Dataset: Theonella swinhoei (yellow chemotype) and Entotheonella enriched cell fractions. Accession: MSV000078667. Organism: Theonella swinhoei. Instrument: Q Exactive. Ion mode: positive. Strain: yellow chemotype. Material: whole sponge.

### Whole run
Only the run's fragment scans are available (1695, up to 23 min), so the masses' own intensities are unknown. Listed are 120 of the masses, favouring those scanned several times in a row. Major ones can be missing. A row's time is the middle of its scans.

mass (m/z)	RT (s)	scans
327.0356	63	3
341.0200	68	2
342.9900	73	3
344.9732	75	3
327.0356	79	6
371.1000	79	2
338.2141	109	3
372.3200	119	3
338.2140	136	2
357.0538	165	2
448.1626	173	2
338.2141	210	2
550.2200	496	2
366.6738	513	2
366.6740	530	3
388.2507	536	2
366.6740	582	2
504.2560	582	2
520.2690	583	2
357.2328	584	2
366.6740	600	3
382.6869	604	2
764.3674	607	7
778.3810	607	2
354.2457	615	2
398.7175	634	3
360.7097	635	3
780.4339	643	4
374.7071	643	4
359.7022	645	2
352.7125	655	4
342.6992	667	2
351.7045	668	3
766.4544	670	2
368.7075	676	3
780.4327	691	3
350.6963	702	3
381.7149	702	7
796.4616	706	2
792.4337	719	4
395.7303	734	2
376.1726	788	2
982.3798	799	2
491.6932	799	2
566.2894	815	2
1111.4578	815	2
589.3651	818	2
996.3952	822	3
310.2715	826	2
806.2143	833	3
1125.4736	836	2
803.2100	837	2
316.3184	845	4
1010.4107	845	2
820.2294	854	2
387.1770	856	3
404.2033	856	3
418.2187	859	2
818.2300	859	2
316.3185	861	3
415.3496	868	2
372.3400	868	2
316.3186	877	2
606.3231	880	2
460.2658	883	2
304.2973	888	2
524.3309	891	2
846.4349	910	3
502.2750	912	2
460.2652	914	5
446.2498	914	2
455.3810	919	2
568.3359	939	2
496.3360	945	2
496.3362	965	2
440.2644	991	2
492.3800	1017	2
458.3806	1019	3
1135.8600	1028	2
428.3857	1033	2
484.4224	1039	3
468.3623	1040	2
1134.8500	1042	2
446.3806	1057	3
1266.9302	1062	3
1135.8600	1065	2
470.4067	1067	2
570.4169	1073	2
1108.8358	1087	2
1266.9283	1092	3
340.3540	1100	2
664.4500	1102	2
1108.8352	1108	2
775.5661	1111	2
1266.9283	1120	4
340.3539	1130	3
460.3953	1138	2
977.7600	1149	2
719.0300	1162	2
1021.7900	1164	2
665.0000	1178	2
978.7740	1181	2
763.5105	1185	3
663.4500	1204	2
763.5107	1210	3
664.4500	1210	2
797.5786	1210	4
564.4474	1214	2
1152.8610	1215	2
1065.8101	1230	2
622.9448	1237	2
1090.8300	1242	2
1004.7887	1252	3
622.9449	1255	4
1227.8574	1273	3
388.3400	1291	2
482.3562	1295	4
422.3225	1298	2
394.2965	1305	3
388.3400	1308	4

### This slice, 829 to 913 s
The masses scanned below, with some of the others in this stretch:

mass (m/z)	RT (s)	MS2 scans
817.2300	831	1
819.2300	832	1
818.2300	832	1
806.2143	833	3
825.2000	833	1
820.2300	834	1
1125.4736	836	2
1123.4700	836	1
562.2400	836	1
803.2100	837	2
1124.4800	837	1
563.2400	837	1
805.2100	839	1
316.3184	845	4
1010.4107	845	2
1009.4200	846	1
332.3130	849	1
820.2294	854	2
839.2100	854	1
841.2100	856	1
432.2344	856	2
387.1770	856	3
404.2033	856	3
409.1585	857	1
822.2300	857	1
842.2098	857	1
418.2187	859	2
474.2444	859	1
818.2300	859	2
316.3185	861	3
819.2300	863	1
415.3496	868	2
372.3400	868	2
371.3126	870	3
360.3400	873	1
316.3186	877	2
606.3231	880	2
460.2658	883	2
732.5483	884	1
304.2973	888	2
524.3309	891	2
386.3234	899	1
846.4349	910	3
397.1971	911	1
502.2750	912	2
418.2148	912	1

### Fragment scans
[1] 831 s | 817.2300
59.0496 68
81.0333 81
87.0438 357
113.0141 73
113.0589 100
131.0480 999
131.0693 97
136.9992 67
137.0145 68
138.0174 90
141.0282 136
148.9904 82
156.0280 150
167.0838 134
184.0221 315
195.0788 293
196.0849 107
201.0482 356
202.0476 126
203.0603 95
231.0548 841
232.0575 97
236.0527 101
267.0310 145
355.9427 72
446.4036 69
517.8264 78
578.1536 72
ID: Fragments with one fitting formula: 141.0282 C5H5N2O3+, 113.0589 C6H9O2+, 87.0438 C4H7O2+, 81.0333 C5H5O+. No formula scored well. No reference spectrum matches.

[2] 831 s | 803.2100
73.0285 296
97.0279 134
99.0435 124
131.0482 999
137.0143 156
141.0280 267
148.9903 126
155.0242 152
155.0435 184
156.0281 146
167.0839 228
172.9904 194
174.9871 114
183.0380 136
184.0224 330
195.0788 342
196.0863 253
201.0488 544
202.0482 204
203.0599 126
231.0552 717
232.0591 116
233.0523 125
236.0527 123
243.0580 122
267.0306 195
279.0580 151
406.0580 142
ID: Fragments with one fitting formula: 155.0435 C6H7N2O3+, 141.0280 C5H5N2O3+, 99.0435 C5H7O2+, 97.0279 C5H5O2+, 73.0285 C3H5O2+. No formula scored well. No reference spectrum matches.

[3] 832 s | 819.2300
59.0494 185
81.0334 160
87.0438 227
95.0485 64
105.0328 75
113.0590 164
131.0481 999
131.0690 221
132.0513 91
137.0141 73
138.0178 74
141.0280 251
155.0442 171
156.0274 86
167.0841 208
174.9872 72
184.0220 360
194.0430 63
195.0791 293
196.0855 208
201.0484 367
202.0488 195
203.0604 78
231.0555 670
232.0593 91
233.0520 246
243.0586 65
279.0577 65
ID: Fragments with one fitting formula: 155.0442 C6H7N2O3+, 141.0280 C5H5N2O3+, 113.0590 C6H9O2+, 95.0485 C6H7O+, 87.0438 C4H7O2+, 81.0334 C5H5O+, 59.0494 C3H7O+. No formula scored well. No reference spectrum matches.

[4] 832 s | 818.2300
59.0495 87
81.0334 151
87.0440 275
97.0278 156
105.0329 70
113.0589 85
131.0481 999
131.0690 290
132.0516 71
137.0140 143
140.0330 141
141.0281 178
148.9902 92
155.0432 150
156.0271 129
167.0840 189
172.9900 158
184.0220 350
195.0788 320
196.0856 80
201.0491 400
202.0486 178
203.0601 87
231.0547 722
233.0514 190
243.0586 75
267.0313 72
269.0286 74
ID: Fragments with one fitting formula: 141.0281 C5H5N2O3+, 140.0330 C6H6NO3+, 97.0278 C5H5O2+, 87.0440 C4H7O2+, 81.0334 C5H5O+, 59.0495 C3H7O+. No formula scored well. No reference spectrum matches.

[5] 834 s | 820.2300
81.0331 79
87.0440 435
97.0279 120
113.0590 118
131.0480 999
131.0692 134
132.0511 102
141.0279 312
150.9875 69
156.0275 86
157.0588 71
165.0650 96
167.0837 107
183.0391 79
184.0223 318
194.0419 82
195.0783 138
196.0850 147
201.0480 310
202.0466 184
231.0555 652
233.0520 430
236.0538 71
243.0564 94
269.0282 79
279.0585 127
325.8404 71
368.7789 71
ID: Fragments with one fitting formula: 141.0279 C5H5N2O3+, 113.0590 C6H9O2+, 97.0279 C5H5O2+, 87.0440 C4H7O2+, 81.0331 C5H5O+. No formula scored well. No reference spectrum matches.

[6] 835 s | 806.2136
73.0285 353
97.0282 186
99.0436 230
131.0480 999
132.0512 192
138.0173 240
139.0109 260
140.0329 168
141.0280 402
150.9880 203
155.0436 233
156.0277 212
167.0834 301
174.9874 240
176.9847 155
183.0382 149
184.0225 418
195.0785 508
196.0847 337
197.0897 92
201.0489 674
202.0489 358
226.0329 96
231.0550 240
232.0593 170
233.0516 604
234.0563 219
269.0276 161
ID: Fragments with one fitting formula: 155.0436 C6H7N2O3+, 141.0280 C5H5N2O3+, 140.0329 C6H6NO3+, 99.0436 C5H7O2+, 97.0282 C5H5O2+, 73.0285 C3H5O2+. No formula scored well. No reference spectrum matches.

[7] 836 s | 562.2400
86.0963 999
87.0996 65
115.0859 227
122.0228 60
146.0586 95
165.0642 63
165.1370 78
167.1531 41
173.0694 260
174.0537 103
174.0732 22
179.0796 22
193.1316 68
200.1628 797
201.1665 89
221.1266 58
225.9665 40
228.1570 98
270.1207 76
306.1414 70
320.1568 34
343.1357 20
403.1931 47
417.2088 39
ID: Fragments with one fitting formula: 165.1370 C10H17N2+, 115.0859 C5H11N2O+, 86.0963 C5H12N+. No formula scored well. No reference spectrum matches.

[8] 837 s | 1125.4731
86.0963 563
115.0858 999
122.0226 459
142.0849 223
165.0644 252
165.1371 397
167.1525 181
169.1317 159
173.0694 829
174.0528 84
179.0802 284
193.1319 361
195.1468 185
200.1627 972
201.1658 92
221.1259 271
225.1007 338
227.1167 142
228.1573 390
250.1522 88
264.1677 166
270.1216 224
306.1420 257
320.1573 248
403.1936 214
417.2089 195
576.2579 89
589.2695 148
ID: Fragments with one fitting formula: 167.1525 C10H19N2+, 165.1371 C10H17N2+, 115.0858 C5H11N2O+, 86.0963 C5H12N+. No formula scored well. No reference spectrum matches.

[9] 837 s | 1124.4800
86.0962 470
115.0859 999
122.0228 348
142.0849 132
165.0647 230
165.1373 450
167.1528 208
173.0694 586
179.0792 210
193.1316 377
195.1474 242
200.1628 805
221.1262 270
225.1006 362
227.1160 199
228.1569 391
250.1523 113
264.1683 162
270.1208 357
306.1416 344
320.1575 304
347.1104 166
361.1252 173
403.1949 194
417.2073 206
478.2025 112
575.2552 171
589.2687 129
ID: Fragments with one fitting formula: 167.1528 C10H19N2+, 165.1373 C10H17N2+, 115.0859 C5H11N2O+, 86.0962 C5H12N+. No formula scored well. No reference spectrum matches.

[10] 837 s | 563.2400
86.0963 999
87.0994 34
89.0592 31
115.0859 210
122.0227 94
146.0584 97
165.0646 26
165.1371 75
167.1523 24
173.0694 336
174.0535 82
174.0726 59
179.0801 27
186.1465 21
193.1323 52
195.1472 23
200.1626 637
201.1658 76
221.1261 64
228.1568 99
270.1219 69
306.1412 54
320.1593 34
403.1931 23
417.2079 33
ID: Fragments with one fitting formula: 165.1371 C10H17N2+, 115.0859 C5H11N2O+, 86.0963 C5H12N+. No formula scored well. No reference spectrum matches.

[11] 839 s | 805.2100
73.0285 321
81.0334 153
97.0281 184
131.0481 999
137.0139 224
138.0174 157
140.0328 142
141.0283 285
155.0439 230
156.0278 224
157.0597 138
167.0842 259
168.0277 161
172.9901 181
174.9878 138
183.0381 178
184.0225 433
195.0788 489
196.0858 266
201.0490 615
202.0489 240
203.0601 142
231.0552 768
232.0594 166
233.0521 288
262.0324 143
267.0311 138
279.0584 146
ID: Fragments with one fitting formula: 157.0597 C6H9N2O3+, 155.0439 C6H7N2O3+, 141.0283 C5H5N2O3+, 140.0328 C6H6NO3+, 97.0281 C5H5O2+, 81.0334 C5H5O+, 73.0285 C3H5O2+. No formula scored well. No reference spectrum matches.

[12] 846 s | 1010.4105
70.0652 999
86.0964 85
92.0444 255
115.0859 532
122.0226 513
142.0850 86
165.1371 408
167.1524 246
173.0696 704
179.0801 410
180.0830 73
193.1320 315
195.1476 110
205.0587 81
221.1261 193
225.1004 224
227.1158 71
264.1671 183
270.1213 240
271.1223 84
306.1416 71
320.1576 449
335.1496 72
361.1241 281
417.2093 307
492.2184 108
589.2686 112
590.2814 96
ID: Fragments with one fitting formula: 167.1524 C10H19N2+, 165.1371 C10H17N2+, 115.0859 C5H11N2O+, 86.0964 C5H12N+, 70.0652 C4H8N+. No formula scored well. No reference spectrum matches.

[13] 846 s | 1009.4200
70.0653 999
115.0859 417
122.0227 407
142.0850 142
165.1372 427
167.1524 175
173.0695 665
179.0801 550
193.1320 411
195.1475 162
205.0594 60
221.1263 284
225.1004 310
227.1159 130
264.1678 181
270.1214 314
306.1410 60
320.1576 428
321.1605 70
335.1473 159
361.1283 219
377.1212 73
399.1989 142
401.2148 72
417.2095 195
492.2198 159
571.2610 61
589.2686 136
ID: Fragments with one fitting formula: 167.1524 C10H19N2+, 165.1372 C10H17N2+, 115.0859 C5H11N2O+, 70.0653 C4H8N+. No formula scored well. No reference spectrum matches.

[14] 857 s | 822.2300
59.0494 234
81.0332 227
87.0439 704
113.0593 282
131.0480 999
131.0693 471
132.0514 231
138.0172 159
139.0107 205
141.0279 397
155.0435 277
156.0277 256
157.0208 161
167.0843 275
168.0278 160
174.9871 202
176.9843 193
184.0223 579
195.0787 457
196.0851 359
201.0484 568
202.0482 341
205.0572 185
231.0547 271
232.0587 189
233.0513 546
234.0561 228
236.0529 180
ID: Fragments with one fitting formula: 155.0435 C6H7N2O3+, 141.0279 C5H5N2O3+, 131.0693 C6H11O3+, 113.0593 C6H9O2+, 87.0439 C4H7O2+, 81.0332 C5H5O+, 59.0494 C3H7O+. No formula scored well. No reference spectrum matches.

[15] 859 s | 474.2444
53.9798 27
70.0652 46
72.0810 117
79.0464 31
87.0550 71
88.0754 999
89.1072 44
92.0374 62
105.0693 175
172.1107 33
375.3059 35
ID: Fragments with one fitting formula: 105.0693 C8H9+, 88.0754 C4H10NO+, 87.0550 C3H7N2O+, 72.0810 C4H10N+. No formula scored well. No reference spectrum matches.

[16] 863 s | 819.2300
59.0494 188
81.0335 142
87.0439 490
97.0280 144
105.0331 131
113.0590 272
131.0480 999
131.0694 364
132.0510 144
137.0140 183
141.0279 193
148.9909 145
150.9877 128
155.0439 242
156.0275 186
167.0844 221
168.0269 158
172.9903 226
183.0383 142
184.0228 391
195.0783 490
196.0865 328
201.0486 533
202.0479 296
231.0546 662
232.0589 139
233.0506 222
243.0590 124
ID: Fragments with one fitting formula: 155.0439 C6H7N2O3+, 141.0279 C5H5N2O3+, 131.0694 C6H11O3+, 113.0590 C6H9O2+, 97.0280 C5H5O2+, 87.0439 C4H7O2+, 81.0335 C5H5O+, 59.0494 C3H7O+. No formula scored well. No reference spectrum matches.

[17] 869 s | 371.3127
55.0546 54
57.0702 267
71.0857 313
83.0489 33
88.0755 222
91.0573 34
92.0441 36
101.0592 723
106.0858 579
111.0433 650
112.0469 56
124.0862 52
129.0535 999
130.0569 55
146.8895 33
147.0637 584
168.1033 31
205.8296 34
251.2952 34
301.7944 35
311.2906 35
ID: Likely Di(2-ethylhexyl) adipate, CCCCC(CC)COC(=O)CCCCC(=O)OCC(CC)CCCC (C22H42O4, [M+H]+). Class: Fatty Acyls.
Fragment ions: 55.0546 C4H7+; 57.0702 C4H9+ (*CCCC); 71.0857 C5H11+; 101.0592 C5H9O2+; 111.0433 C6H7O2+; 129.0535 C6H9O3+; 147.0637 C6H11O4+
Candidates for C22H42O4 [M+H]+, with the chance of each: Di(2-ethylhexyl) adipate, CCCCC(CC)COC(=O)CCCCC(=O)OCC(CC)CCCC (86%); none of these (14%)

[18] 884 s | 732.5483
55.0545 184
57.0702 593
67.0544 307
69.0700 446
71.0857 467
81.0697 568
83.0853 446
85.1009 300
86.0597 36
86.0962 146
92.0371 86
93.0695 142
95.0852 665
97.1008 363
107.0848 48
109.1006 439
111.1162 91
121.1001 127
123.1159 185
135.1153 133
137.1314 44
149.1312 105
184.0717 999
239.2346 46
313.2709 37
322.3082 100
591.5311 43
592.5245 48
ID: Level 3: PC 32:1 | C40H78NO8P | [M+H]+.
Fragment ions: 55.0545 C4H7+; 57.0702 C4H9+; 67.0544 C5H7+; 69.0700 C5H9+; 71.0857 C5H11+; 81.0697 C6H9+; 83.0853 C6H11+; 85.1009 C6H13+; 86.0962 C5H12N+; 93.0695 C7H9+; 95.0852 C7H11+; 97.1008 C7H13+; 107.0848 C8H11+; 109.1006 C8H13+; 111.1162 C8H15+; 121.1001 C9H13+; 123.1159 C9H15+; 135.1153 C10H15+; 137.1314 C10H17+; 149.1312 C11H17+; 184.0717 C5H15NO4P+; 239.2346 C16H31O+; 322.3082 C21H40NO+; 591.5311 C38H71O4+ (C2H8NO4P lost); 592.5245 C37H70NO4+ (C3H9O4P lost)

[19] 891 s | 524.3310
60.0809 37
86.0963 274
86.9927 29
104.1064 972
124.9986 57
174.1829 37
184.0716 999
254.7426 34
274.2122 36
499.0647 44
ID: Likely formula C25H50NO8P ([M+H]+, ion C25H51NO8P+). Class: Glycerophospholipids.
Fragment ions: 86.0963 C5H12N+; 104.1064 C5H14NO+; 124.9986 C2H6O4P+; 184.0716 C5H15NO4P+

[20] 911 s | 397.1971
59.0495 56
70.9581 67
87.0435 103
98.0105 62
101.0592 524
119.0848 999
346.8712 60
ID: Tentative composition C24H29O5+.
Fragment ions: 59.0495 C3H7O+; 87.0435 C4H7O2+; 101.0592 C5H9O2+; 119.0848 C9H11+

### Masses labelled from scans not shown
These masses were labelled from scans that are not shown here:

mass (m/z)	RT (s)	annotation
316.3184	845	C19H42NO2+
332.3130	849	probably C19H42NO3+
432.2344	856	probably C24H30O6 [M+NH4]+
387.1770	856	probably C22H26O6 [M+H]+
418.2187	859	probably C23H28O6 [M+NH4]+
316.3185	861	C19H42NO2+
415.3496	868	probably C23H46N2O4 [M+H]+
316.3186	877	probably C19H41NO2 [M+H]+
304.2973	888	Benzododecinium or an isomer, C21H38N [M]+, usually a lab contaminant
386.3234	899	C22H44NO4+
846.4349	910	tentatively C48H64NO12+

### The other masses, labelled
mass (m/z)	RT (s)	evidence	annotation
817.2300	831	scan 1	unknown
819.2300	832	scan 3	unknown
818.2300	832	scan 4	unknown
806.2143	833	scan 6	unknown
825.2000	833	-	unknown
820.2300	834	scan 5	unknown
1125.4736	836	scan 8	unknown
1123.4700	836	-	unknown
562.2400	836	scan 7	unknown
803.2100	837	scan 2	unknown
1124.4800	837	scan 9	unknown
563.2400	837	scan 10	unknown
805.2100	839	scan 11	unknown
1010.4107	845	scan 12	unknown
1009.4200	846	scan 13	unknown
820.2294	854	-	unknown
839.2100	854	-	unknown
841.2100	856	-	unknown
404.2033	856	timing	probably [M+NH4]+ of the molecule that gives 387.1770 (C22H26O6)
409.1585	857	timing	probably [M+Na]+ of the molecule that gives 387.1770 (C22H26O6)
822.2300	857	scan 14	unknown
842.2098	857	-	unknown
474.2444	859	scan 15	unknown
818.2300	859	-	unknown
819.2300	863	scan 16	unknown
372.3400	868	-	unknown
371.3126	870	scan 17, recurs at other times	likely Di(2-ethylhexyl) adipate, C22H42O4 [M+H]+, usually a lab contaminant (perhaps background, or a peak's tail)
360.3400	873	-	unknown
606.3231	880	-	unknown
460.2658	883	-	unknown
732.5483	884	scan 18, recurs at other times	PC 32:1, C40H78NO8P [M+H]+ (perhaps background, or a peak's tail)
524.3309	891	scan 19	probably C25H50NO8P [M+H]+
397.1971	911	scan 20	tentatively C24H29O5+
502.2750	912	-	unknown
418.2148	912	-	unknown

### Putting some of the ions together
- At 856 s, 3 masses probably come from one molecule, C22H26O6: 387.1770 [M+H]+, 409.1585 [M+Na]+ and 404.2033 [M+NH4]+.